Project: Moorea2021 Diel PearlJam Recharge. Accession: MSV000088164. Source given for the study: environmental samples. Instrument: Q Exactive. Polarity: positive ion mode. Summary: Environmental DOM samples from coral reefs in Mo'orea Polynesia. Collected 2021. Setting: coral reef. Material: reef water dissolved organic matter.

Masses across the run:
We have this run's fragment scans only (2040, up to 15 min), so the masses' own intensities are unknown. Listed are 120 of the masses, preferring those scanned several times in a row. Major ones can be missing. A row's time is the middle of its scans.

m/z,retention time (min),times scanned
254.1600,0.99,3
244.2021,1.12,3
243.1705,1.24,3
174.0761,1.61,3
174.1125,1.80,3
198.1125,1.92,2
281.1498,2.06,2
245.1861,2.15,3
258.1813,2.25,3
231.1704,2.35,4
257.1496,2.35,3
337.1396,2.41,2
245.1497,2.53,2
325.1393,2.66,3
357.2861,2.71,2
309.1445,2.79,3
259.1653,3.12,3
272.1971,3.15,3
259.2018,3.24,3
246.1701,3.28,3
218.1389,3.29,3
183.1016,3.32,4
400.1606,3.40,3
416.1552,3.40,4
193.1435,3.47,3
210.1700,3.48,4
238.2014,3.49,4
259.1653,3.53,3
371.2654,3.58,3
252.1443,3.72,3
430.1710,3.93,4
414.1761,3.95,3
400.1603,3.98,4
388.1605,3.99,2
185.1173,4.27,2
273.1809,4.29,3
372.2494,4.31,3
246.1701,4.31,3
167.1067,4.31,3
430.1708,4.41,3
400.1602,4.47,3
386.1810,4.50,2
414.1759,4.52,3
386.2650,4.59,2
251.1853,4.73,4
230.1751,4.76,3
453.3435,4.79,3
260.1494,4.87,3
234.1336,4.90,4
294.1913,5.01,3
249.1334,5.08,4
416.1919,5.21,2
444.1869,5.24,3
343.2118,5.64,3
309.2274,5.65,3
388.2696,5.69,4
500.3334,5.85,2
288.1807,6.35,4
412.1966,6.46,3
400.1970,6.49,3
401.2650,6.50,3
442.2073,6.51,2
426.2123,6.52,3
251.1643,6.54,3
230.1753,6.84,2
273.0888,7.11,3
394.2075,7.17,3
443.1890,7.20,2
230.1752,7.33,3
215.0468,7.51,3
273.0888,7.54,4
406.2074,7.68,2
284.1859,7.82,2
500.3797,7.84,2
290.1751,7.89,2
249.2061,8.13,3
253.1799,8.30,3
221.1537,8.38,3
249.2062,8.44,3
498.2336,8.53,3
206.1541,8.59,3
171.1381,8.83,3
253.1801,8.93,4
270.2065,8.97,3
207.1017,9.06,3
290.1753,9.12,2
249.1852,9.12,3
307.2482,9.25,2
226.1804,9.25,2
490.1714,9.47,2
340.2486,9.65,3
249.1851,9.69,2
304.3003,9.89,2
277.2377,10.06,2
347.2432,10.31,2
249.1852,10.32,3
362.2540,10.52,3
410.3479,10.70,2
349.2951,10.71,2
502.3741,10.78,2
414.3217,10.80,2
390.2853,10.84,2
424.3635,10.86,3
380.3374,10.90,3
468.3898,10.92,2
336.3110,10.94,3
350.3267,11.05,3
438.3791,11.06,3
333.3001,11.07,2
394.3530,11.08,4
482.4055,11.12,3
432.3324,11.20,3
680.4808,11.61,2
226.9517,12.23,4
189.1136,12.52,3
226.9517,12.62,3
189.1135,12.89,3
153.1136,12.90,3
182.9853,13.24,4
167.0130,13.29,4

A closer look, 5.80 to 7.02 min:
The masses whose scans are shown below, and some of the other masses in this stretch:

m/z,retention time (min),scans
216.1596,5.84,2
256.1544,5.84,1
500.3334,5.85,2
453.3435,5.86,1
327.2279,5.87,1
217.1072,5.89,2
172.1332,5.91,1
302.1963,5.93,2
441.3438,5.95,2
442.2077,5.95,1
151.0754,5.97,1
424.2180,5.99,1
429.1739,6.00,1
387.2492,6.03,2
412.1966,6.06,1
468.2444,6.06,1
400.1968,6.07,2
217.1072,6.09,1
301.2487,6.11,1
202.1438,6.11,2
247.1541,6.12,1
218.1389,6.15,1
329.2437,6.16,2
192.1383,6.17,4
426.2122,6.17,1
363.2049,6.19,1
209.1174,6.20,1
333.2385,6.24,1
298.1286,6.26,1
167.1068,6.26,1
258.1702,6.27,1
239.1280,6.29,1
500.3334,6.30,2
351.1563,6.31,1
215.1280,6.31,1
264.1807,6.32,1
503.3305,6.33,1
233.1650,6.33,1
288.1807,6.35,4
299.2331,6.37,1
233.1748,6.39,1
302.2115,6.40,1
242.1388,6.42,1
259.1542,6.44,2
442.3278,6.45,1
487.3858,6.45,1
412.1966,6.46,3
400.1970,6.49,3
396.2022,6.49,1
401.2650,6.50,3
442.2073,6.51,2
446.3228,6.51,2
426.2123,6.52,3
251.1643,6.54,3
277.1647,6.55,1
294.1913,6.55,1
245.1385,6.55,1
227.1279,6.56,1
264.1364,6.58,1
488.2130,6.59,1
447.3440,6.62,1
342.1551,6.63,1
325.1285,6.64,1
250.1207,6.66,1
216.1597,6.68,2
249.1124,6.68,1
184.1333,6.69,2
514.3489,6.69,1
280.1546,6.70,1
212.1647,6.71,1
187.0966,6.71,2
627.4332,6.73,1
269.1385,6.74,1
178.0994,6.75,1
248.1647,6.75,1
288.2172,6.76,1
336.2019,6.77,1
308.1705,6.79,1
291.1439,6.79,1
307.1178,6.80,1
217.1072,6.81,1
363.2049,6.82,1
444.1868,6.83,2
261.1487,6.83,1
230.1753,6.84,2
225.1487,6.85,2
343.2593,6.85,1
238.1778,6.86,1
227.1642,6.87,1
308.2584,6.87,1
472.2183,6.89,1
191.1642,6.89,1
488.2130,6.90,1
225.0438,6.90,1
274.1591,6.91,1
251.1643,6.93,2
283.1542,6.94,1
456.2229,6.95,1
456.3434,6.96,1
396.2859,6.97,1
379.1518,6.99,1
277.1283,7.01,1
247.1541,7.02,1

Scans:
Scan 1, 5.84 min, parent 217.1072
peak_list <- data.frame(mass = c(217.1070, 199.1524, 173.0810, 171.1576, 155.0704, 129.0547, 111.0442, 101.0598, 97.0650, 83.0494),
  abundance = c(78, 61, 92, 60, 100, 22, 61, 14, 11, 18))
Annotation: C10H17O5+; most likely C10H16O5 as [M+H]+. No structure assigned. (p = 0.77).
Peaks: 83.0494: C5H7O+; 97.0650: C6H9O+; 101.0598: C5H9O2+; 111.0442: C6H7O2+; 129.0547: C6H9O3+; 155.0704: C8H11O3+; 173.0810: C8H13O4+; 217.1070: precursor

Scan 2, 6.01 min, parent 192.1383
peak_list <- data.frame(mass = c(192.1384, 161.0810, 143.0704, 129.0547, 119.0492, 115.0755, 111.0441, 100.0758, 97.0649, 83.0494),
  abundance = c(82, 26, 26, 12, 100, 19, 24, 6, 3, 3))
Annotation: The ion is C12H18NO+.

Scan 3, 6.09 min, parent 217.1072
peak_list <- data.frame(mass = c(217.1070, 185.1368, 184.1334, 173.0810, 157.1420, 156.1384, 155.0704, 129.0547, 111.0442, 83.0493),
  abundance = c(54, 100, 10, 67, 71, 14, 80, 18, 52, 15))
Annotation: The ion is C10H17O5+. A better scan would help confirm this. (p = 0.97).
Peaks: 83.0493: C5H7O+; 111.0442: C6H7O2+; 129.0547: C6H9O3+; 155.0704: C8H11O3+; 173.0810: C8H13O4+; 217.1070: precursor

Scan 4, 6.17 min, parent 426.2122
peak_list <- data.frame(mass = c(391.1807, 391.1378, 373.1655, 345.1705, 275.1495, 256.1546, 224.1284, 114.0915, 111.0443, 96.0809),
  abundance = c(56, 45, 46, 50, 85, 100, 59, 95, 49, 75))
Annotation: The ion is C21H32NO8+. (p = 1.00).
Peaks: 111.0443: C6H7O2+; 224.1284: C12H18NO3+; 256.1546: C13H22NO4+; 275.1495: C13H23O6+; 345.1705: C20H25O5+; 373.1655: C21H25O6+

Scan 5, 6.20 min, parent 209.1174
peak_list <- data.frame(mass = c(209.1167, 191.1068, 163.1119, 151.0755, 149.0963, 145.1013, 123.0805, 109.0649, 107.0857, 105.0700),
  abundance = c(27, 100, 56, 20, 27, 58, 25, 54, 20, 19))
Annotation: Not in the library, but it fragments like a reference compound (CC(C(=O)O)=C1CCC2(C)CCC(=O)C(C)C2C1=O) offset by -56.0262 = -C3H4O. That gives C12H16O3 ([M+H]+). Treat the relationship as a lead only.
Peaks: 105.0700: C8H9+; 107.0857: C8H11+; 109.0649: C7H9O+; 123.0805: C8H11O+; 145.1013: C11H13+; 149.0963: C10H13O+; 151.0755: C9H11O2+; 163.1119: C11H15O+; 191.1068: C12H15O2+; 209.1167: precursor

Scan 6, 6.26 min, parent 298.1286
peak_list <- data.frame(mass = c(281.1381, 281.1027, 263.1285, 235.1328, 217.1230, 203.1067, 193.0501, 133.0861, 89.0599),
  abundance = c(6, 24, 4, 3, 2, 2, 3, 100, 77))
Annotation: C14H20NO6+; most likely C14H16O6 as [M+NH4]+. No structure assigned. (p = 0.73).
Peaks: 89.0599: C4H9O2+; 133.0861: C6H13O3+; 281.1027: C14H17O6+
Chance of each structure for C14H16O6 [M+NH4]+: 13% O=C1OCCOCCOCCOC(=O)c2ccccc21 (in silico); 8% O=C1OCCOCCOCCOC(=O)c2cccc1c2; 4% O=C1OCCOCCOCCOC(=O)c2ccc1cc2; 75% other

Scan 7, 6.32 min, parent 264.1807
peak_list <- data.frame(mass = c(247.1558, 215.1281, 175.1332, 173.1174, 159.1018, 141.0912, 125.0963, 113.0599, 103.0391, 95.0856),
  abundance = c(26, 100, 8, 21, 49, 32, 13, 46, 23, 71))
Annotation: C12H26NO5+; most likely C12H22O5 as [M+NH4]+. No structure assigned. (p = 0.87).
Peaks: 95.0856: C7H11+; 103.0391: C4H7O3+; 113.0599: C6H9O2+; 125.0963: C8H13O+; 141.0912: C8H13O2+; 159.1018: C8H15O3+; 173.1174: C9H17O3+; 175.1332: C9H19O3+; 215.1281: C11H19O4+

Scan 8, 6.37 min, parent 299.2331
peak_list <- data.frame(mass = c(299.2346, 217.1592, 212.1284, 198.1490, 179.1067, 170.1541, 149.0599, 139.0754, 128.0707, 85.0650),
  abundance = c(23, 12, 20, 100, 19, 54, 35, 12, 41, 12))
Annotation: C16H31N2O3+; most likely C16H30N2O3 as [M+H]+. No structure assigned. (p = 0.93).
Peaks: 85.0650: C5H9O+; 128.0707: C6H10NO2+; 139.0754: C8H11O2+; 149.0599: C9H9O2+; 170.1541: C10H20NO+; 198.1490: C11H20NO2+; 212.1284: C11H18NO3+; 217.1592: C15H21O+; 299.2346: precursor

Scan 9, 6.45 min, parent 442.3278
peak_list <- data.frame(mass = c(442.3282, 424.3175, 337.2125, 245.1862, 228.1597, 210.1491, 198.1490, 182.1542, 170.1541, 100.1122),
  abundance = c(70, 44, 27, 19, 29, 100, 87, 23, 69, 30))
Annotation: The ion is C23H44N3O5+. (p = 0.98).
Peaks: 100.1122: C6H14N+; 170.1541: C10H20NO+; 182.1542: C11H20NO+; 198.1490: C11H20NO2+; 210.1491: C12H20NO2+; 228.1597: C12H22NO3+; 245.1862: C12H25N2O3+; 424.3175: C23H42N3O4+; 442.3282: precursor

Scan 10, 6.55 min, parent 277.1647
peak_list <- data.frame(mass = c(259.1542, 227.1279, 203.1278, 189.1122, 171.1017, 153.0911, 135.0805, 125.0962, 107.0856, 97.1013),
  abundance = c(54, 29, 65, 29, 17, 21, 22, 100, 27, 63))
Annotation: C13H25O6+; most likely C13H24O6 as [M+H]+. No structure assigned. (p = 1.00).
Peaks: 97.1013: C7H13+; 107.0856: C8H11+; 125.0962: C8H13O+; 135.0805: C9H11O+; 171.1017: C9H15O3+; 189.1122: C9H17O4+; 203.1278: C10H19O4+; 227.1279: C12H19O4+; 259.1542: C13H23O5+
Chance of each structure for C13H24O6 [M+H]+: 7% 9-O-(2,3-dihydroxypropyl) 1-O-methyl nonanedioate, COC(=O)CCCCCCCC(=O)OCC(O)CO (in silico); 93% other

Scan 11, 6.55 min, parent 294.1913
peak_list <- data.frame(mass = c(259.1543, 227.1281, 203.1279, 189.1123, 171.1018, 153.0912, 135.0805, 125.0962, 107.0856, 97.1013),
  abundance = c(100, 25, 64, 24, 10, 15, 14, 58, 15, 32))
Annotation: Comes out with scan 10, and the two masses fit one molecule, C13H24O6, as [M+H]+ there and [M+NH4]+ here. The ion is then C13H28NO6+.
Peaks: 97.1013: C7H13+; 107.0856: C8H11+; 125.0962: C8H13O+; 135.0805: C9H11O+; 153.0912: C9H13O2+; 189.1123: C9H17O4+; 203.1279: C10H19O4+; 227.1281: C12H19O4+; 259.1543: C13H23O5+
Chance of each structure for C13H24O6 [M+NH4]+: 9% 9-O-(2,3-dihydroxypropyl) 1-O-methyl nonanedioate, COC(=O)CCCCCCCC(=O)OCC(O)CO (in silico); 3% COC(=O)CCCCCCCC(=O)OC(CO)CO (in silico); 88% other

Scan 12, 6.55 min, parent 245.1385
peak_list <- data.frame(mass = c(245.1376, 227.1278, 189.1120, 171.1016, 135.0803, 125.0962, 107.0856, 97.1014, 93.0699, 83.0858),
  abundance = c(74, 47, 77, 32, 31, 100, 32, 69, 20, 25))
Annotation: The ion is C12H21O5+. (p = 0.99).
Peaks: 83.0858: C6H11+; 93.0699: C7H9+; 97.1014: C7H13+; 107.0856: C8H11+; 125.0962: C8H13O+; 135.0803: C9H11O+; 171.1016: C9H15O3+; 189.1120: C9H17O4+; 227.1278: C12H19O4+; 245.1376: precursor

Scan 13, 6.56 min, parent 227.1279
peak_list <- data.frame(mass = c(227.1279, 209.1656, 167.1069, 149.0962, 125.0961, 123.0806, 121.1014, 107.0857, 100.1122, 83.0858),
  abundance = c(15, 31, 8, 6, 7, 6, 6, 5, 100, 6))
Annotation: C12H19O4+; most likely C12H18O4 as [M+H]+. No structure assigned. Some main peaks are unassigned, so the spectrum may be mixed.

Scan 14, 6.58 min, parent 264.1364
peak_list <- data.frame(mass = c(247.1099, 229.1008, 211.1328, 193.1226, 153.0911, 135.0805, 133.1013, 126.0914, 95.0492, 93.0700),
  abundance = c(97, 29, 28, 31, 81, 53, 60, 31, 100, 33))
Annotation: Ion formula probably C12H23ClNO3+. (p = 0.90).
Peaks: 93.0700: C7H9+; 95.0492: C6H7O+; 133.1013: C10H13+; 135.0805: C9H11O+; 153.0911: C9H13O2+; 247.1099: C12H20ClO3+

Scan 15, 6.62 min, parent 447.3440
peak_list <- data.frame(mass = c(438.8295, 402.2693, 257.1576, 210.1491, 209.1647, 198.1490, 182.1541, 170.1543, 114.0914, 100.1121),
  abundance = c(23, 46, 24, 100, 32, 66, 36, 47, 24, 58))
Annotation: Small ions: 170.1543 C10H20NO+, 114.0914 C6H12NO+, 100.1121 C6H14N+. Formula candidates: C23H47N2O6+ 0.09.

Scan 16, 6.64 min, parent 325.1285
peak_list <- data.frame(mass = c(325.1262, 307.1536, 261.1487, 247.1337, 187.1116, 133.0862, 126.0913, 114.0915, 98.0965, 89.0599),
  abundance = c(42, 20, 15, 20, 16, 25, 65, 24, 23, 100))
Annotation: C16H21O7+; most likely C16H20O7 as [M+H]+. No structure assigned. A better scan would help confirm this. (p = 0.81).
Peaks: 89.0599: C4H9O2+; 133.0862: C6H13O3+; 187.1116: C13H15O+; 247.1337: C15H19O3+; 325.1262: precursor

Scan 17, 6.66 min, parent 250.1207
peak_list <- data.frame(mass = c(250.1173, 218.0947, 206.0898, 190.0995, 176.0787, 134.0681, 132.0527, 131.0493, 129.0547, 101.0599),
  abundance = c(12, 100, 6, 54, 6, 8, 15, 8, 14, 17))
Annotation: C11H21ClNO3+; most likely C11H20ClNO3 as [M+H]+. No structure assigned. (p = 0.94). Class: Fatty Acyls.
Peaks: 101.0599: C5H9O2+; 129.0547: C6H9O3+; 190.0995: C9H17ClNO+; 218.0947: C10H17ClNO2+

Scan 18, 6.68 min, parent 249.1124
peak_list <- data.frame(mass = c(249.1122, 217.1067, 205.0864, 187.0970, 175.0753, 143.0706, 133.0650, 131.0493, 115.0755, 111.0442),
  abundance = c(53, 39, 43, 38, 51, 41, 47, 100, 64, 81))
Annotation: The ion is C14H17O4+. (p = 1.00).
Peaks: 111.0442: C6H7O2+; 115.0755: C6H11O2+; 131.0493: C9H7O+; 133.0650: C9H9O+; 143.0706: C7H11O3+; 175.0753: C11H11O2+; 205.0864: C12H13O3+; 249.1122: precursor

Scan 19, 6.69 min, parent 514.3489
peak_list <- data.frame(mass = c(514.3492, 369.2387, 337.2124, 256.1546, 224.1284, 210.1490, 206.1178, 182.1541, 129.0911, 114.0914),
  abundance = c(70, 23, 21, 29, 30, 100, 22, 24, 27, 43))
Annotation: C26H48N3O7+; most likely C26H47N3O7 as [M+H]+. No structure assigned. (p = 1.00). Class: Fatty Acyls.
Peaks: 114.0914: C6H12NO+; 129.0911: C7H13O2+; 182.1541: C11H20NO+; 206.1178: C12H16NO2+; 210.1490: C12H20NO2+; 224.1284: C12H18NO3+; 256.1546: C13H22NO4+; 337.2124: C18H29N2O4+; 369.2387: C19H33N2O5+; 514.3492: precursor
Chance of each structure for C26H47N3O7 [M+H]+: 46% COC(=O)CCCCCNC(=O)CCCCCNC(=O)CCCCCNC(=O)CCCCC(=O)OC; 54% other

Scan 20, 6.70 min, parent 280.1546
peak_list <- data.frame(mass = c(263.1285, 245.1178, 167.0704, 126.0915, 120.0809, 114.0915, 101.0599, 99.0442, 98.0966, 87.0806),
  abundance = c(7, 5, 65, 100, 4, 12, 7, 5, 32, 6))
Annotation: The ion is C15H22NO4+. (p = 0.98).
Peaks: 87.0806: C5H11O+; 98.0966: C6H12N+; 99.0442: C5H7O2+; 101.0599: C5H9O2+; 114.0915: C6H12NO+; 120.0809: C8H10N+; 126.0915: C7H12NO+; 167.0704: C9H11O3+; 245.1178: C15H17O3+; 263.1285: C15H19O4+

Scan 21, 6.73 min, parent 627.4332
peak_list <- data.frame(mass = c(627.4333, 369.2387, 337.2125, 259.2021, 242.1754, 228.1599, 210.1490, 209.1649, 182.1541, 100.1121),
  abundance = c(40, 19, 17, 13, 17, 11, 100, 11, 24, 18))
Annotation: C32H59N4O8+; most likely C32H58N4O8 as [M+H]+. No structure assigned. (p = 0.99). Class: Fatty Acyls.
Peaks: 100.1121: C6H14N+; 182.1541: C11H20NO+; 209.1649: C12H21N2O+; 210.1490: C12H20NO2+; 228.1599: C12H22NO3+; 242.1754: C13H24NO3+; 259.2021: C13H27N2O3+; 337.2125: C18H29N2O4+; 369.2387: C19H33N2O5+; 627.4333: precursor

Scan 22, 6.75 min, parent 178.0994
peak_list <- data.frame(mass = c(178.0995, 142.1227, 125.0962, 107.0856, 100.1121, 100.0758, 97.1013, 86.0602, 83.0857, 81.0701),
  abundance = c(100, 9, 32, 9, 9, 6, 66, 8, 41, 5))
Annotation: Tentatively 8-chlorooctanamide, NC(=O)CCCCCCCCl (C8H16ClNO, [M+H]+). (p = 0.64). Class: Fatty Acyls.
Peaks: 81.0701: C6H9+; 83.0857: C6H11+; 86.0602: C4H8NO+; 97.1013: C7H13+; 100.0758: C5H10NO+; 100.1121: C6H14N+; 142.1227: C8H16NO+; 178.0995: precursor
Chance of each structure for C8H16ClNO [M+H]+: 64% 8-chlorooctanamide, NC(=O)CCCCCCCCl; 36% other

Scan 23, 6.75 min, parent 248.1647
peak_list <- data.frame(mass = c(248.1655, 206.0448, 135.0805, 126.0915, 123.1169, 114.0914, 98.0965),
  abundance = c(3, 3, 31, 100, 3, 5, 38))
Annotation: The ion is C15H22NO2+. (p = 0.99).
Peaks: 98.0965: C6H12N+; 114.0914: C6H12NO+; 126.0915: C7H12NO+; 135.0805: C9H11O+; 248.1655: precursor

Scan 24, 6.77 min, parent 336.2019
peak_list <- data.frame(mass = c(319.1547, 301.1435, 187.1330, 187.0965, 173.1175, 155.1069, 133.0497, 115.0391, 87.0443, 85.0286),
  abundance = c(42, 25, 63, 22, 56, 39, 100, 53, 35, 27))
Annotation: C15H30NO7+; most likely C15H26O7 as [M+NH4]+. No structure assigned. (p = 0.89).
Peaks: 85.0286: C4H5O2+; 87.0443: C4H7O2+; 115.0391: C5H7O3+; 133.0497: C5H9O4+; 155.1069: C9H15O2+; 173.1175: C9H17O3+; 187.0965: C9H15O4+; 187.1330: C10H19O3+

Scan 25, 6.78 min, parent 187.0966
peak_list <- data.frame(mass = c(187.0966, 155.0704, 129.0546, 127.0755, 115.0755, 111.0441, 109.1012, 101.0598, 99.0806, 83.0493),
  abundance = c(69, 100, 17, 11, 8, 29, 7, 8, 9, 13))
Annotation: C9H15O4+; most likely C9H14O4 as [M+H]+. No structure assigned. (p = 0.73).
Peaks: 83.0493: C5H7O+; 99.0806: C6H11O+; 101.0598: C5H9O2+; 109.1012: C8H13+; 111.0441: C6H7O2+; 115.0755: C6H11O2+; 127.0755: C7H11O2+; 129.0546: C6H9O3+; 155.0704: C8H11O3+; 187.0966: precursor

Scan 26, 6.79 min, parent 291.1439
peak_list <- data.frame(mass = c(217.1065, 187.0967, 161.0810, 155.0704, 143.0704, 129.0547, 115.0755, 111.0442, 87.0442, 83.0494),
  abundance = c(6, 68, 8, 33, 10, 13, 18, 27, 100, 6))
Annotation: C13H23O7+; most likely C13H22O7 as [M+H]+. No structure assigned. (p = 0.98).
Peaks: 83.0494: C5H7O+; 87.0442: C4H7O2+; 111.0442: C6H7O2+; 115.0755: C6H11O2+; 129.0547: C6H9O3+; 143.0704: C7H11O3+; 155.0704: C8H11O3+; 161.0810: C7H13O4+; 187.0967: C9H15O4+; 217.1065: C10H17O5+

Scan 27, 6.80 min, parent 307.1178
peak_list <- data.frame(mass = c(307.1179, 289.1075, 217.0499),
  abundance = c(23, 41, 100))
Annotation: C16H19O6+; most likely C16H18O6 as [M+H]+. No structure assigned. (p = 0.94).
Peaks: 217.0499: C12H9O4+; 289.1075: C16H17O5+; 307.1179: precursor

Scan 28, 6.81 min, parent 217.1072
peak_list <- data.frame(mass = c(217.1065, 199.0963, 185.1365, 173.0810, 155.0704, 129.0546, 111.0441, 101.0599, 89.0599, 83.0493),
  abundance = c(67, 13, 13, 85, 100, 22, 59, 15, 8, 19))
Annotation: [M+H]+ of C10H16O5; a weak lead is Lactone G (AA-DEG), O=C1CCCCC(=O)OCCOCCO1 or something close to it. (p = 0.61).
Peaks: 83.0493: C5H7O+; 89.0599: C4H9O2+; 101.0599: C5H9O2+; 111.0441: C6H7O2+; 129.0546: C6H9O3+; 155.0704: C8H11O3+; 173.0810: C8H13O4+; 199.0963: C10H15O4+; 217.1065: precursor
Chance of each structure for C10H16O5 [M+H]+: 42% Lactone G (AA-DEG), O=C1CCCCC(=O)OCCOCCO1; 58% other

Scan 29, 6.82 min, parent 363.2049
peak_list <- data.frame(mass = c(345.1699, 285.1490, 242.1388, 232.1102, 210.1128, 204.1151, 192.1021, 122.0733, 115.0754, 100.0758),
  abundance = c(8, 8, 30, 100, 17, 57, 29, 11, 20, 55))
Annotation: Small ions: 115.0754 C6H11O2+, 100.0758 C5H10NO+.

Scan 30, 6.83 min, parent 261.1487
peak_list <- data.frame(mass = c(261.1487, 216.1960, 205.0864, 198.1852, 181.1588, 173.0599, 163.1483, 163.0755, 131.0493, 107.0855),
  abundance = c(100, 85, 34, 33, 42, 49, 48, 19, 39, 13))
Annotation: The ion is C16H21O3+. (p = 0.99).
Peaks: 107.0855: C8H11+; 131.0493: C9H7O+; 163.0755: C10H11O2+; 163.1483: C12H19+; 173.0599: C11H9O2+; 205.0864: C12H13O3+; 261.1487: precursor

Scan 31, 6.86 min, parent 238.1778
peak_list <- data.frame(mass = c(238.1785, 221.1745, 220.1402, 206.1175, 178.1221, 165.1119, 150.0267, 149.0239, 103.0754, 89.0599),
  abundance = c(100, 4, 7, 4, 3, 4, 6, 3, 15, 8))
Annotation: C12H25NNaO2+; most likely C12H25NO2 as [M+Na]+. No structure assigned. Another ion of the same compound would help confirm this. (p = 0.83).
Peaks: 103.0754: C5H11O2+; 238.1785: precursor

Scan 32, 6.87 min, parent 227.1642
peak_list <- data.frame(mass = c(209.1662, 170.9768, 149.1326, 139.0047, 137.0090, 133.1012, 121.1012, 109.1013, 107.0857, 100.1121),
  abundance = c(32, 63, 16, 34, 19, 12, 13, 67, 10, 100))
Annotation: C13H23O3+; most likely C13H22O3 as [M+H]+. No structure assigned. Some main peaks are unassigned, so the spectrum may be mixed.

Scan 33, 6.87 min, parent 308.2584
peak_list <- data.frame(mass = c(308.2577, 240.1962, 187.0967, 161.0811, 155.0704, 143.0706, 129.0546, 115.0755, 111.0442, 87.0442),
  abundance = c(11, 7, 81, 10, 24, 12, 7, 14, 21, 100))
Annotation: Ion formula probably C19H34NO2+. (p = 0.52).
Peaks: 87.0442: C4H7O2+; 111.0442: C6H7O2+; 115.0755: C6H11O2+; 240.1962: C14H26NO2+; 308.2577: precursor

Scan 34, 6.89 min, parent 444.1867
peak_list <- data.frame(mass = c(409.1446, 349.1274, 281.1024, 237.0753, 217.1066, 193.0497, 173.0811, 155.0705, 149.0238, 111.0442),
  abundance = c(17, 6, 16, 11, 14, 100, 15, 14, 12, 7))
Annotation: C20H30NO10+; most likely C20H26O10 as [M+NH4]+. No structure assigned. Another ion of the same compound would help confirm this. (p = 0.78).
Peaks: 111.0442: C6H7O2+; 149.0238: C8H5O3+; 155.0705: C8H11O3+; 173.0811: C8H13O4+; 193.0497: C10H9O4+; 217.1066: C10H17O5+; 237.0753: C12H13O5+; 281.1024: C14H17O6+

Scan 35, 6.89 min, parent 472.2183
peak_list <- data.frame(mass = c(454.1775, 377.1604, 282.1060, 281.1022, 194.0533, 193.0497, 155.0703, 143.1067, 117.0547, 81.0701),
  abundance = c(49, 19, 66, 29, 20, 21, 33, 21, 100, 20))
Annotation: C22H34NO10+; most likely C22H30O10 as [M+NH4]+. No structure assigned. (p = 0.84).
Peaks: 81.0701: C6H9+; 117.0547: C5H9O3+; 143.1067: C8H15O2+; 155.0703: C8H11O3+; 193.0497: C10H9O4+; 281.1022: C14H17O6+; 377.1604: C20H25O7+

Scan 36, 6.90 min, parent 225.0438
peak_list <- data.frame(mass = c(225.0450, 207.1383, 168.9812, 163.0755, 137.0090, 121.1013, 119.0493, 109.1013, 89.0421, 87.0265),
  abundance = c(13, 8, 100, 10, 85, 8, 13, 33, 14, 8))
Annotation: Neutral losses: C4H8 to 168.9812.

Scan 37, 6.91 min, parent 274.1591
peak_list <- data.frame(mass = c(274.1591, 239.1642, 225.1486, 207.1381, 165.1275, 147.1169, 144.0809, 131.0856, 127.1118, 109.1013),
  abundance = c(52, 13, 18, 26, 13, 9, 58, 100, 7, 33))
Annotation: C20H20N+; most likely C20H19N as [M+H]+. No structure assigned. (p = 0.88).
Peaks: 109.1013: C8H13+; 131.0856: C10H11+; 144.0809: C10H10N+; 147.1169: C11H15+; 274.1591: precursor

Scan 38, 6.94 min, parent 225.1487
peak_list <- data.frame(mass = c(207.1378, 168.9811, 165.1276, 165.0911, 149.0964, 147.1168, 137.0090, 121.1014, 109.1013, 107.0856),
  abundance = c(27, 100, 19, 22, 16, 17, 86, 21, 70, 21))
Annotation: C13H21O3+; most likely C13H20O3 as [M+H]+. No structure assigned. (p = 0.90).
Peaks: 107.0856: C8H11+; 109.1013: C8H13+; 121.1014: C9H13+; 147.1168: C11H15+; 149.0964: C10H13O+; 165.0911: C10H13O2+; 165.1276: C11H17O+; 207.1378: C13H19O2+

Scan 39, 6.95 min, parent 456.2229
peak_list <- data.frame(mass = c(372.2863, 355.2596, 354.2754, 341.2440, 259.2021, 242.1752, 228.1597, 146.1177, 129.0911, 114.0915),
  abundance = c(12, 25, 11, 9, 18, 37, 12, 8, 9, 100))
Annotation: The ion is C22H34NO9+. (p = 0.97).
Peaks: 129.0911: C7H13O2+; 228.1597: C12H22NO3+; 242.1752: C13H24NO3+

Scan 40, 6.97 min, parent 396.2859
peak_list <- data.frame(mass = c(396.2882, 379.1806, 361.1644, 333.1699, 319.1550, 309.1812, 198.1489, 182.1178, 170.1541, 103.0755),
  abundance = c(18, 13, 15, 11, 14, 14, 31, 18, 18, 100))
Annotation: Small ions: 170.1541 C10H20NO+, 103.0755 C5H11O2+. Formula candidates: C21H38N3O4+ 0.20.

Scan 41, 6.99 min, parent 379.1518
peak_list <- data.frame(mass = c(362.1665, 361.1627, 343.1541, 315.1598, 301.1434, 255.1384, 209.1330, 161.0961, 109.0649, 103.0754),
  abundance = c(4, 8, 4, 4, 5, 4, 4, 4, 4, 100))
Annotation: Small ions: 103.0754 C5H11O2+. Formula candidates: C21H24NaO5+ 0.13.

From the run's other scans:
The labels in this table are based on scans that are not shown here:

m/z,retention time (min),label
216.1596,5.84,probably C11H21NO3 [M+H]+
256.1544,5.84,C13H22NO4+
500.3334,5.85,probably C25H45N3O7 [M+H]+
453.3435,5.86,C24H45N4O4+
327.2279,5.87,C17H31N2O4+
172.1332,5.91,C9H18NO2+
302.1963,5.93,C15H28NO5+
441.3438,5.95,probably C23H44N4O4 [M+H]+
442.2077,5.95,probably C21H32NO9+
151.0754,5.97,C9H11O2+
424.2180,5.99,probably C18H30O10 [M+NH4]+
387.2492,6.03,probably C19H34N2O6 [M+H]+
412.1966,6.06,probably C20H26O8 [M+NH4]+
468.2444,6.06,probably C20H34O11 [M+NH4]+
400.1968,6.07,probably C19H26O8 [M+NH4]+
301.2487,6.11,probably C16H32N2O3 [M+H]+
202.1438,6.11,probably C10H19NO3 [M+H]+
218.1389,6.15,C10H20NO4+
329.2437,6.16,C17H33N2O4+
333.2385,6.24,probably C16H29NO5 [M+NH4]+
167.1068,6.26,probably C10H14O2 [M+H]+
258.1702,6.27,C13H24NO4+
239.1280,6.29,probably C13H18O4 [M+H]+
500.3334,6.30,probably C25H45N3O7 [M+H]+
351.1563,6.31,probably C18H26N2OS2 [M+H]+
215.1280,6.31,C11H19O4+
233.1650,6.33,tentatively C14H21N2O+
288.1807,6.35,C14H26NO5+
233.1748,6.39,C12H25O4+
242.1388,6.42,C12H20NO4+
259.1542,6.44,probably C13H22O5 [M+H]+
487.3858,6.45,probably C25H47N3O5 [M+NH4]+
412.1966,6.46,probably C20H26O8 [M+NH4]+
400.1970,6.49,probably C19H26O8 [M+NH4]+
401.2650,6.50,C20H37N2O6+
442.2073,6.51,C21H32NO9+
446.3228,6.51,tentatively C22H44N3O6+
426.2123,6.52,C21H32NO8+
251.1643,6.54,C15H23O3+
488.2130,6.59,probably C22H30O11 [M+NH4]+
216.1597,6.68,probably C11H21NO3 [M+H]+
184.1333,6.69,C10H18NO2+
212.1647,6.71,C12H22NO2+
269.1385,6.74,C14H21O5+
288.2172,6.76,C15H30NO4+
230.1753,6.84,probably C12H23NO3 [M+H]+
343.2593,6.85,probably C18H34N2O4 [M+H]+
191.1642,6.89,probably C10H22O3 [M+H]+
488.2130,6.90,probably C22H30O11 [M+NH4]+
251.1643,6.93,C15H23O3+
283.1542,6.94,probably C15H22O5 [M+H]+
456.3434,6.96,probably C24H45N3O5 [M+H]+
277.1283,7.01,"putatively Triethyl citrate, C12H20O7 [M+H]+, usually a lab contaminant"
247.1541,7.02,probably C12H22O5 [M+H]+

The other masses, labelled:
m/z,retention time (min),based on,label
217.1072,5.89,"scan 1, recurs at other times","probably C10H16O5 [M+H]+ (perhaps background, or a peak's tail)"
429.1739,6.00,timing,probably [M+Na]+ of the molecule that gives 424.2180 (C18H30O10)
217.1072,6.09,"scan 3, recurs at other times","probably C10H17O5+ (perhaps background, or a peak's tail)"
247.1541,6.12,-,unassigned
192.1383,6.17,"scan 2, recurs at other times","probably C12H18NO+ (perhaps background, or a peak's tail)"
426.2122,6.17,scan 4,C21H32NO8+
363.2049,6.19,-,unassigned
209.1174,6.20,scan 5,probably C12H16O3 [M+H]+
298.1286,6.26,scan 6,probably C14H16O6 [M+NH4]+
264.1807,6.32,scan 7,probably C12H22O5 [M+NH4]+
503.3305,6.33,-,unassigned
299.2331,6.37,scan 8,probably C16H30N2O3 [M+H]+
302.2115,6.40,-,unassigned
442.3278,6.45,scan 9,C23H44N3O5+
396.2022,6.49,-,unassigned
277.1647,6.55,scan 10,probably C13H24O6 [M+H]+
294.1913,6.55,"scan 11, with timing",probably [M+NH4]+ of the molecule that gives 277.1647 (C13H24O6)
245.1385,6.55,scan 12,C12H21O5+
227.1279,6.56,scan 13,probably C12H18O4 [M+H]+ (the spectrum may be mixed)
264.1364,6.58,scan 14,tentatively C12H23ClNO3+
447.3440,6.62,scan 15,unassigned
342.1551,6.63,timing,probably [M+NH4]+ of the molecule that gives 325.1285 (C16H20O7)
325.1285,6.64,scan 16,probably C16H20O7 [M+H]+
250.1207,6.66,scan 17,probably C11H20ClNO3 [M+H]+
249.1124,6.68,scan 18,C14H17O4+
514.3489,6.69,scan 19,probably C26H47N3O7 [M+H]+
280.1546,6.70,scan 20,C15H22NO4+
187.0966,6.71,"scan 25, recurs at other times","probably C9H14O4 [M+H]+ (perhaps background, or a peak's tail)"
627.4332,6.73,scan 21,probably C32H58N4O8 [M+H]+
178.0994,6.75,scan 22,"tentatively 8-chlorooctanamide, C8H16ClNO [M+H]+"
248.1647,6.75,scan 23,C15H22NO2+
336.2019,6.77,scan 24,probably C15H26O7 [M+NH4]+
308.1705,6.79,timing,probably [M+NH4]+ of the molecule that gives 291.1439 (C13H22O7)
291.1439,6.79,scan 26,probably C13H22O7 [M+H]+
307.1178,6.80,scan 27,probably C16H18O6 [M+H]+
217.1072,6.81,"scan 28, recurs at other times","tentatively Lactone G (AA-DEG) or an isomer, C10H16O5 [M+H]+, usually a lab contaminant (perhaps background, or a peak's tail)"
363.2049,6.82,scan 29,unassigned
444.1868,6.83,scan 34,probably C20H26O10 [M+NH4]+
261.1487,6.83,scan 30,C16H21O3+
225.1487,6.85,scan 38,probably C13H20O3 [M+H]+
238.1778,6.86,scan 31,probably C12H25NO2 [M+Na]+
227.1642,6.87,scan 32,probably C13H22O3 [M+H]+ (the spectrum may be mixed)
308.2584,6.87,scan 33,tentatively C19H34NO2+
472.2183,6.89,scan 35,probably C22H30O10 [M+NH4]+
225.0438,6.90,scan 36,unassigned
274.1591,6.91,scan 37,probably C20H19N [M+H]+
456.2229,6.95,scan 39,C22H34NO9+
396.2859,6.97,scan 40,unassigned
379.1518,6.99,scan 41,unassigned

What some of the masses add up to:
- At 5.99 min, 2 masses probably come from one molecule, C18H30O10: 424.2180 [M+NH4]+ and 429.1739 [M+Na]+.
- At 6.55 min, 2 masses probably come from one molecule, C13H24O6: 277.1647 [M+H]+ and 294.1913 [M+NH4]+.
- At 6.64 min, 2 masses probably come from one molecule, C16H20O7: 325.1285 [M+H]+ and 342.1551 [M+NH4]+.
- At 6.79 min, 2 masses probably come from one molecule, C13H22O7: 291.1439 [M+H]+ and 308.1705 [M+NH4]+.